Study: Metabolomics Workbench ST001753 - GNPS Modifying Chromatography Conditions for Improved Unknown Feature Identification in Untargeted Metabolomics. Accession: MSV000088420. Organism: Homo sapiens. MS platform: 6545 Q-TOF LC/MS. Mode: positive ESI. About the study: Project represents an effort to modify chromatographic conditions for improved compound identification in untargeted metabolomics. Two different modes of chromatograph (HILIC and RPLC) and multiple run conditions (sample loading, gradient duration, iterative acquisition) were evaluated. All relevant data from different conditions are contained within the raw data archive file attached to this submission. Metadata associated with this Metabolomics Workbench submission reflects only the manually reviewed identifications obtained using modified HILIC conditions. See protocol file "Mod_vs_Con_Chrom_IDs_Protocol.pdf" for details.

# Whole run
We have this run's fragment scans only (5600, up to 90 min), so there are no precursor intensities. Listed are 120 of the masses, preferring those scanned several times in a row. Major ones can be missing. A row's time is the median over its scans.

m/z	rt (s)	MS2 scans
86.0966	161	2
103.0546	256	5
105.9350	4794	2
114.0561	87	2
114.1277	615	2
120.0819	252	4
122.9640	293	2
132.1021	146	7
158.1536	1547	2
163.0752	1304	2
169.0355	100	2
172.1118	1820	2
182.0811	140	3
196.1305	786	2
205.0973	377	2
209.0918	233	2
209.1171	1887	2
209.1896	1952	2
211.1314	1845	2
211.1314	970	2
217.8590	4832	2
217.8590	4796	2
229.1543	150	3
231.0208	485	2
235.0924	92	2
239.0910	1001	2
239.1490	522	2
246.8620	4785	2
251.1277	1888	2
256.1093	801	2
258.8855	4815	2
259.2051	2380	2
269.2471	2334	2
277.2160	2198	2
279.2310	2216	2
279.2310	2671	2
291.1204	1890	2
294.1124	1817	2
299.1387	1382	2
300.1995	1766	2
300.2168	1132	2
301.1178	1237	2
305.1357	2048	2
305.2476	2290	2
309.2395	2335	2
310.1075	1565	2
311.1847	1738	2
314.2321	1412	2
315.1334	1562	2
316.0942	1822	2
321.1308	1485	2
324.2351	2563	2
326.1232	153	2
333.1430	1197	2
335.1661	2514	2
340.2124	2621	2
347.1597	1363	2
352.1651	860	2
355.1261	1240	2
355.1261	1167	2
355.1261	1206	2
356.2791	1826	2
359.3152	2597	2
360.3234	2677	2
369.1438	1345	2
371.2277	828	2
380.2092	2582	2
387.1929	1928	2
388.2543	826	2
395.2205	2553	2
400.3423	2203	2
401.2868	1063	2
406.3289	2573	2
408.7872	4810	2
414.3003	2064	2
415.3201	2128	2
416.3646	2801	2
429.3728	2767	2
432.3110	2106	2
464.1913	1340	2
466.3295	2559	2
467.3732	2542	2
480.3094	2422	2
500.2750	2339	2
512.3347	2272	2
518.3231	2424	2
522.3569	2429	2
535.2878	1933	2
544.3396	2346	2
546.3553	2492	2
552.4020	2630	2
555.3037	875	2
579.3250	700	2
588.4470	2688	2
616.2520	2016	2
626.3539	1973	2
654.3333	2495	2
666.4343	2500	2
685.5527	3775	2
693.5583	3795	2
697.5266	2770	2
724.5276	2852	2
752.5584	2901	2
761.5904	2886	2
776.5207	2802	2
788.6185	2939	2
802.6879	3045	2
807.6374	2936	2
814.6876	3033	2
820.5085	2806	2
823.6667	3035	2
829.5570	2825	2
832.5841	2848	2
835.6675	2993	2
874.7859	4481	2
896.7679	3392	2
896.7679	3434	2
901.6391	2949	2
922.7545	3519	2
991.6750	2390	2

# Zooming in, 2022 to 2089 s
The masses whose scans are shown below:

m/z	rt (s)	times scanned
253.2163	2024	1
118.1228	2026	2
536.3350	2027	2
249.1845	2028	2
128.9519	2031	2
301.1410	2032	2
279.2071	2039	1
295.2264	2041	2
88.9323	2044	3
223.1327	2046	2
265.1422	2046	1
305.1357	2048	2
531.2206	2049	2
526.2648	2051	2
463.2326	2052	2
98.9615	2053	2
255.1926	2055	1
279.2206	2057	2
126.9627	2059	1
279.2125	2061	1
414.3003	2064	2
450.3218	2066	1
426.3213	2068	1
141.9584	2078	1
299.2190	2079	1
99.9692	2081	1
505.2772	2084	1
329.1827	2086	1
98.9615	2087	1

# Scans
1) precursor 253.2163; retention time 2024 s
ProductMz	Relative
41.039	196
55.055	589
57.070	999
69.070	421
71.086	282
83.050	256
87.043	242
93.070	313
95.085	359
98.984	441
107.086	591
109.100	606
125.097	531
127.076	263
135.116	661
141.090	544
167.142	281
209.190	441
The ion is C16H29O2+.
Assigned peaks:
41.039: C3H5+
55.055: C4H7+
57.070: C4H9+
69.070: C5H9+
71.086: C5H11+
83.050: C5H7O+
87.043: C4H7O2+
93.070: C7H9+
95.085: C7H11+
107.086: C8H11+
109.100: C8H13+
125.097: C8H13O+
127.076: C7H11O2+
135.116: C10H15+
141.090: C8H13O2+
167.142: C11H19O+ loss of C5H10O
209.190: C14H25O+ loss of C2H4O

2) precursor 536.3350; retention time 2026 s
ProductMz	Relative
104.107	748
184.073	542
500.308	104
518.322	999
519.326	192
Likely formula C26H50NO8P ([M+H]+, ion C26H51NO8P+). Likely class: Glycerophospholipids.
Assigned peaks:
104.107: C5H14NO+
184.073: C5H15NO4P+
518.322: C26H49NO7P+ loss of H2O

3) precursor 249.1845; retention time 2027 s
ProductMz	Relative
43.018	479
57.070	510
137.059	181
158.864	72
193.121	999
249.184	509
[M+H]+ of C16H24O2, probably 3',5'-Bis(tert-butyl)-4'-hydroxyacetophenone, CC(=O)c1cc(C(C)(C)C)c(O)c(C(C)(C)C)c1.
Assigned peaks:
43.018: C2H3O+
57.070: C4H9+ (piece *C(C)(C)C)
137.059: C8H9O2+
193.121: C12H17O2+ (piece *c1cc(C(C)=O)cc(C(C)(C)C)c1O)
249.184: C16H25O2+ (precursor)
Candidates for C16H24O2 [M+H]+, with the chance of each:
3',5'-Bis(tert-butyl)-4'-hydroxyacetophenone, CC(=O)c1cc(C(C)(C)C)c(O)c(C(C)(C)C)c1 (0.80)
1-(2,3-ditert-butyl-4-hydroxyphenyl)ethanone, CC(=O)c1ccc(O)c(C(C)(C)C)c1C(C)(C)C (0.03)
something else (0.17)

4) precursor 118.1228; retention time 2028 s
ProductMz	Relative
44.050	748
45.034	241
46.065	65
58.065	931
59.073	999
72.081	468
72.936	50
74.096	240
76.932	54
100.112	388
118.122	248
[M+H]+ of C6H15NO, probably N,N-Diethylethanolamine, CCN(CC)CCO. Likely class: Organonitrogen compounds.
Assigned peaks:
44.050: C2H6N+ loss of C4H10O
45.034: C2H5O+ loss of C4H11N
46.065: C2H8N+ loss of C4H8O
58.065: C3H8N+ loss of C3H8O
72.081: C4H10N+ loss of C2H6O
74.096: C4H12N+ loss of C2H4O
100.112: C6H14N+ loss of H2O
118.122: C6H16NO+ (precursor)
Candidates for C6H15NO [M+H]+, with the chance of each:
N,N-Diethylethanolamine, CCN(CC)CCO (0.80)
something else (0.20)

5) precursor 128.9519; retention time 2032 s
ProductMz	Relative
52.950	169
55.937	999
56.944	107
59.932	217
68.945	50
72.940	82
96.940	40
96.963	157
Likely inorganic or metal-containing ion.

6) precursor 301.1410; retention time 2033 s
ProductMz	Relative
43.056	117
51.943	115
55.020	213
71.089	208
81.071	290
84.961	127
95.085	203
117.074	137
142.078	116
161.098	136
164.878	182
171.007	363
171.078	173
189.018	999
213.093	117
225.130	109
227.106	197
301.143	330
Tentative composition C16H22NaO4+. Much of the strong signal is not assigned to this ion.

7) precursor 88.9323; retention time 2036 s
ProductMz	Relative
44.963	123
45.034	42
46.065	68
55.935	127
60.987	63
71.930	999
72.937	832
Likely inorganic or metal-containing ion.

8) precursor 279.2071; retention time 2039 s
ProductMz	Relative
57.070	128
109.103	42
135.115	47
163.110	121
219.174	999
Likely formula C16H26N2O2 ([M+H]+, ion C16H27N2O2+). Likely class: Benzene and substituted derivatives.
Assigned peaks:
57.070: C4H9+
135.115: C10H15+
163.110: C11H15O+
219.174: C15H23O+ loss of CH4N2O
Candidates for C16H26N2O2 [M+H]+, with the chance of each:
CN(Cc1cc(C(C)(C)C)c(O)c(C(C)(C)C)c1)N=O (in silico) (0.14)
(3,5-ditert-butyl-4-hydroxyphenyl)methylurea, CC(C)(C)c1cc(CNC(N)=O)cc(C(C)(C)C)c1O (0.11)
something else (0.75)

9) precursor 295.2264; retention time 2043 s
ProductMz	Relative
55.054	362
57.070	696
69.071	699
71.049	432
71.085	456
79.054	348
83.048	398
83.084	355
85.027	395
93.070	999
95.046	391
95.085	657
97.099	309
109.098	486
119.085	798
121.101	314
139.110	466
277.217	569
The ion is C18H31O3+.
Assigned peaks:
55.054: C4H7+
57.070: C4H9+
69.071: C5H9+
71.049: C4H7O+
71.085: C5H11+
79.054: C6H7+
83.048: C5H7O+
83.084: C6H11+
85.027: C4H5O2+
93.070: C7H9+
95.085: C7H11+
119.085: C9H11+
121.101: C9H13+
277.217: C18H29O2+ loss of H2O

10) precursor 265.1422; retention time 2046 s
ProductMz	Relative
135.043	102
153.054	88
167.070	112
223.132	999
Likely formula C15H20O4 ([M+H]+, ion C15H21O4+).
Assigned peaks:
135.043: C8H7O2+
153.054: C8H9O3+
167.070: C9H11O3+ loss of C6H10O
223.132: C13H19O3+ loss of C2H2O

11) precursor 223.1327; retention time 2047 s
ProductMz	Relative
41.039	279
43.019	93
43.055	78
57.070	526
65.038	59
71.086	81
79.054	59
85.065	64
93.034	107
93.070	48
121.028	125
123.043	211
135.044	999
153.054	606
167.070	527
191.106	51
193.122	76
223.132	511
The ion is C13H19O3+.
Assigned peaks:
41.039: C3H5+
43.019: C2H3O+
43.055: C3H7+
57.070: C4H9+
65.038: C5H5+
71.086: C5H11+
79.054: C6H7+
85.065: C5H9O+
93.034: C6H5O+
93.070: C7H9+
121.028: C7H5O2+
123.043: C7H7O2+
135.044: C8H7O2+ loss of C5H12O
153.054: C8H9O3+ loss of C5H10
167.070: C9H11O3+ loss of C4H8
191.106: C12H15O2+ loss of CH4O
193.122: C12H17O2+ loss of CH2O
223.132: C13H19O3+ (precursor)

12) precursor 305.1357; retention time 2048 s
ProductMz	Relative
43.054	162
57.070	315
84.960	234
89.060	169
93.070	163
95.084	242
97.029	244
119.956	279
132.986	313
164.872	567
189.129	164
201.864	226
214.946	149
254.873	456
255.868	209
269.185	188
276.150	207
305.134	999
Tentative composition C15H22NaO5+. Much of the strong signal is not assigned to this ion.

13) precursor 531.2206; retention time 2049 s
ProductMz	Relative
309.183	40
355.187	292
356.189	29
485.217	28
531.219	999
Likely formula C26H36O10 ([M+Na]+, ion C26H36NaO10+).
Assigned peaks:
355.187: C20H28NaO4+
485.217: C25H34NaO8+ loss of CH2O2
531.219: C26H36NaO10+ (precursor)

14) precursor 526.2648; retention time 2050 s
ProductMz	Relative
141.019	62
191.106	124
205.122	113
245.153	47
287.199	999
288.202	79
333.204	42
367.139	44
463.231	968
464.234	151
Comes out with scan 13, and the two masses fit one molecule, C26H36O10, as [M+Na]+ there and [M+NH4]+ here. So this ion is probably C26H40NO10+.
Assigned peaks:
141.019: C6H5O4+
191.106: C12H15O2+
205.122: C13H17O2+
245.153: C16H21O2+
287.199: C19H27O2+
333.204: C20H29O4+
367.139: C18H23O8+
463.231: C25H35O8+ loss of CH5NO2

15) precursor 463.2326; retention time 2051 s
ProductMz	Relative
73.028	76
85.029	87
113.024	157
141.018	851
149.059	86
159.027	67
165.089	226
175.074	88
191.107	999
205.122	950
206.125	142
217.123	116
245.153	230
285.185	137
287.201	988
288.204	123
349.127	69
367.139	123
The ion is C25H35O8+.
Assigned peaks:
73.028: C3H5O2+
85.029: C4H5O2+
113.024: C5H5O3+
141.018: C6H5O4+
149.059: C9H9O2+
175.074: C11H11O2+
191.107: C12H15O2+
205.122: C13H17O2+
217.123: C14H17O2+
245.153: C16H21O2+
285.185: C19H25O2+
287.201: C19H27O2+
349.127: C18H21O7+
367.139: C18H23O8+ loss of C7H12

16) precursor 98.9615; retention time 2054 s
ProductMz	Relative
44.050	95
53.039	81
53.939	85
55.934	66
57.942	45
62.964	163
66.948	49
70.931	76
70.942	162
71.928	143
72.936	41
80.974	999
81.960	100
Likely inorganic or metal-containing ion.

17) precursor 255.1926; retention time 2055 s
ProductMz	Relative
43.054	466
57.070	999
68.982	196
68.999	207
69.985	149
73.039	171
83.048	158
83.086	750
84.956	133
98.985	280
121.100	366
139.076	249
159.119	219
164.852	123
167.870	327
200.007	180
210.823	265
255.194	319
Fragments with one fitting formula: 57.070 C4H9+, 43.054 C3H7+.

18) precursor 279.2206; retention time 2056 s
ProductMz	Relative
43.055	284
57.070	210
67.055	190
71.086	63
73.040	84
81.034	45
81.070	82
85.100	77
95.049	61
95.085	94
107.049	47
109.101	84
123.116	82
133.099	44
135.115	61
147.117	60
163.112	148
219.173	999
Fragments with one fitting formula: 73.040 C2H5N2O+, 71.086 C5H11+, 67.055 C5H7+, 57.070 C4H9+, 43.055 C3H7+.

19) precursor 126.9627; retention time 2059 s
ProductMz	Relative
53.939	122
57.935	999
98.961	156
Likely inorganic or metal-containing ion.

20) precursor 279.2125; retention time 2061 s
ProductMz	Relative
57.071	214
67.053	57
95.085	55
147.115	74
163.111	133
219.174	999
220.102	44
Fragments with one fitting formula: 95.085 C7H11+, 57.071 C4H9+.

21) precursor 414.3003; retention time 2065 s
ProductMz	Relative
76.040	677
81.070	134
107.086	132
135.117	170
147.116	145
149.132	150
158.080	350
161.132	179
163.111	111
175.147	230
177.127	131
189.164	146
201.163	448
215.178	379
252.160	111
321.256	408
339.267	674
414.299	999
The ion is C26H40NO3+. Likely class: Steroids and steroid derivatives.
Assigned peaks:
76.040: C2H6NO2+
81.070: C6H9+
107.086: C8H11+
135.117: C10H15+
147.116: C11H15+
149.132: C11H17+
158.080: C7H12NO3+
161.132: C12H17+
163.111: C11H15O+
175.147: C13H19+
177.127: C12H17O+
189.164: C14H21+
201.163: C15H21+
215.178: C16H23+
252.160: C14H22NO3+
321.256: C24H33+ loss of C2H7NO3
339.267: C24H35O+ loss of C2H5NO2
414.299: C26H40NO3+ (precursor)

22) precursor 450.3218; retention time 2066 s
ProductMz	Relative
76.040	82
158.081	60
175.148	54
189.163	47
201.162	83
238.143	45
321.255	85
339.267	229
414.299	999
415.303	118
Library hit: Glycoursodeoxycholic acid; C26H43NO5; [M+H]+; CC(CCC(=O)NCC(=O)O)C1CCC2C3C(O)CC4CC(O)CCC4(C)C3CCC12C. Alternative with the same formula: glycodeoxycholic acid (CC(CCC(=O)NCC(=O)O)C1CCC2C3CCC4CC(O)CCC4(C)C3CC(O)C12C). Belongs to Lipids and lipid-like molecules > Steroids and steroid derivatives.
Assigned peaks:
76.040: C2H6NO2+
158.081: C7H12NO3+
175.148: C13H19+
189.163: C14H21+
201.162: C15H21+
238.143: C13H20NO3+
321.255: C24H33+
339.267: C24H35O+
414.299: C26H40NO3+ loss of 2 H2O

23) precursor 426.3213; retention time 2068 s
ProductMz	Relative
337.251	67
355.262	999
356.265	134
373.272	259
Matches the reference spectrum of cholic acid. Formula C24H40O5, ion [M+NH4]+, structure C12CCC(C(C)CCC(=O)O)C1(C)C(O)CC1C2C(O)CC2CC(O)CCC21C. (Steroids and steroid derivatives).
Assigned peaks:
337.251: C24H33O+
355.262: C24H35O2+
373.272: C24H37O3+ loss of 2 H2O + NH3

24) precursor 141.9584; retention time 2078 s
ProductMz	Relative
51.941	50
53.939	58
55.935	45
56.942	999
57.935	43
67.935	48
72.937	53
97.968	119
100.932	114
Likely inorganic or metal-containing ion.

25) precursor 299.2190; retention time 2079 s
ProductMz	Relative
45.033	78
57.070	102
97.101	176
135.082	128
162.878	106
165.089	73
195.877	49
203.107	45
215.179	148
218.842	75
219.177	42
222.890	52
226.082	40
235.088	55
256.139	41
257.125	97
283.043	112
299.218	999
Fragments with one fitting formula: 97.101 C7H13+, 57.070 C4H9+, 45.033 C2H5O+.

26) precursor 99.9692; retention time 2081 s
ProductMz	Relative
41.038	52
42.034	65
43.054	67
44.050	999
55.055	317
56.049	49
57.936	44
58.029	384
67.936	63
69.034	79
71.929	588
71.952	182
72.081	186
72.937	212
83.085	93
Unknown.

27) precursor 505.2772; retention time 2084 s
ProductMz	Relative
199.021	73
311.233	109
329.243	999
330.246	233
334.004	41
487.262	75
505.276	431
Likely formula C26H42O8 ([M+Na]+, ion C26H42NaO8+).
Assigned peaks:
199.021: C6H8NaO6+
311.233: C20H32NaO+
329.243: C20H34NaO2+
487.262: C26H40NaO7+ loss of H2O
505.276: C26H42NaO8+ (precursor)

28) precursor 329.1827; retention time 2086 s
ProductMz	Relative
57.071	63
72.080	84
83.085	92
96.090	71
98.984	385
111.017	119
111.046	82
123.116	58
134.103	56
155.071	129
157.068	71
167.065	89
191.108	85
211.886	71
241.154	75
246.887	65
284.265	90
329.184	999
Fragments with one fitting formula: 83.085 C6H11+, 72.080 C4H10N+, 57.071 C4H9+.

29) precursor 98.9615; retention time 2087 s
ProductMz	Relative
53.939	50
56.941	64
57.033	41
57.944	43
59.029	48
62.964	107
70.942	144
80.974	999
Likely inorganic or metal-containing ion.

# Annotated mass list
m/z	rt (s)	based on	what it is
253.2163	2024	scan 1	C16H29O2+
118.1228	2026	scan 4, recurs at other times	likely N,N-Diethylethanolamine, C6H15NO [M+H]+, usually a lab contaminant (perhaps background, or a peak's tail)
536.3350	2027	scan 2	probably C26H50NO8P [M+H]+
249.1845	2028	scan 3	likely 3',5'-Bis(tert-butyl)-4'-hydroxyacetophenone, C16H24O2 [M+H]+, usually a lab contaminant
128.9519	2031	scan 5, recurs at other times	probably an inorganic or metal-containing ion (perhaps background, or a peak's tail)
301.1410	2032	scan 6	tentatively C16H22NaO4+ (the spectrum may be mixed)
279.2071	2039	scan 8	probably C16H26N2O2 [M+H]+
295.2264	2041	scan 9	C18H31O3+
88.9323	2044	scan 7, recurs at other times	probably an inorganic or metal-containing ion (perhaps background, or a peak's tail)
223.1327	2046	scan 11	C13H19O3+
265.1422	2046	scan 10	probably C15H20O4 [M+H]+
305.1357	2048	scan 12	tentatively C15H22NaO5+ (the spectrum may be mixed)
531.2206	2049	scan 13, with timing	probably [M+Na]+ of the molecule that gives 526.2648 (C26H36O10)
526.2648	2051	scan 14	probably C26H36O10 [M+NH4]+
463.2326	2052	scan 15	C25H35O8+
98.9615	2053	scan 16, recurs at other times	probably an inorganic or metal-containing ion (perhaps background, or a peak's tail)
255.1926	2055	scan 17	no label
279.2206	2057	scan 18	no label
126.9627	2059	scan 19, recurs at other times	probably an inorganic or metal-containing ion (perhaps background, or a peak's tail)
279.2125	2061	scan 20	no label
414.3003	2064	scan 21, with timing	probably [M+H-2H2O]+ of the molecule that gives 450.3218 (putatively Glycoursodeoxycholic acid or an isomer)
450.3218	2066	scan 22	putatively Glycoursodeoxycholic acid or an isomer, C26H43NO5 [M+H]+
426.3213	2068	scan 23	putatively cholic acid, C24H40O5 [M+NH4]+
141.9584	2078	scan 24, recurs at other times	probably an inorganic or metal-containing ion (perhaps background, or a peak's tail)
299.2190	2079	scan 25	no label
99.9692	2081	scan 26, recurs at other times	no label (perhaps background, or a peak's tail)
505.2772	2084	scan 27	probably C26H42O8 [M+Na]+
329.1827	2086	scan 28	no label
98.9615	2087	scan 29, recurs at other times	probably an inorganic or metal-containing ion (perhaps background, or a peak's tail)

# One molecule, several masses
- At 2051 s, 2 masses probably come from one molecule, C26H36O10: 526.2648 [M+NH4]+ and 531.2206 [M+Na]+.
- At 2066 s, 2 masses probably come from one molecule, putatively Glycoursodeoxycholic acid or an isomer (C26H43NO5): 450.3218 [M+H]+ and 414.3003 [M+H-2H2O]+.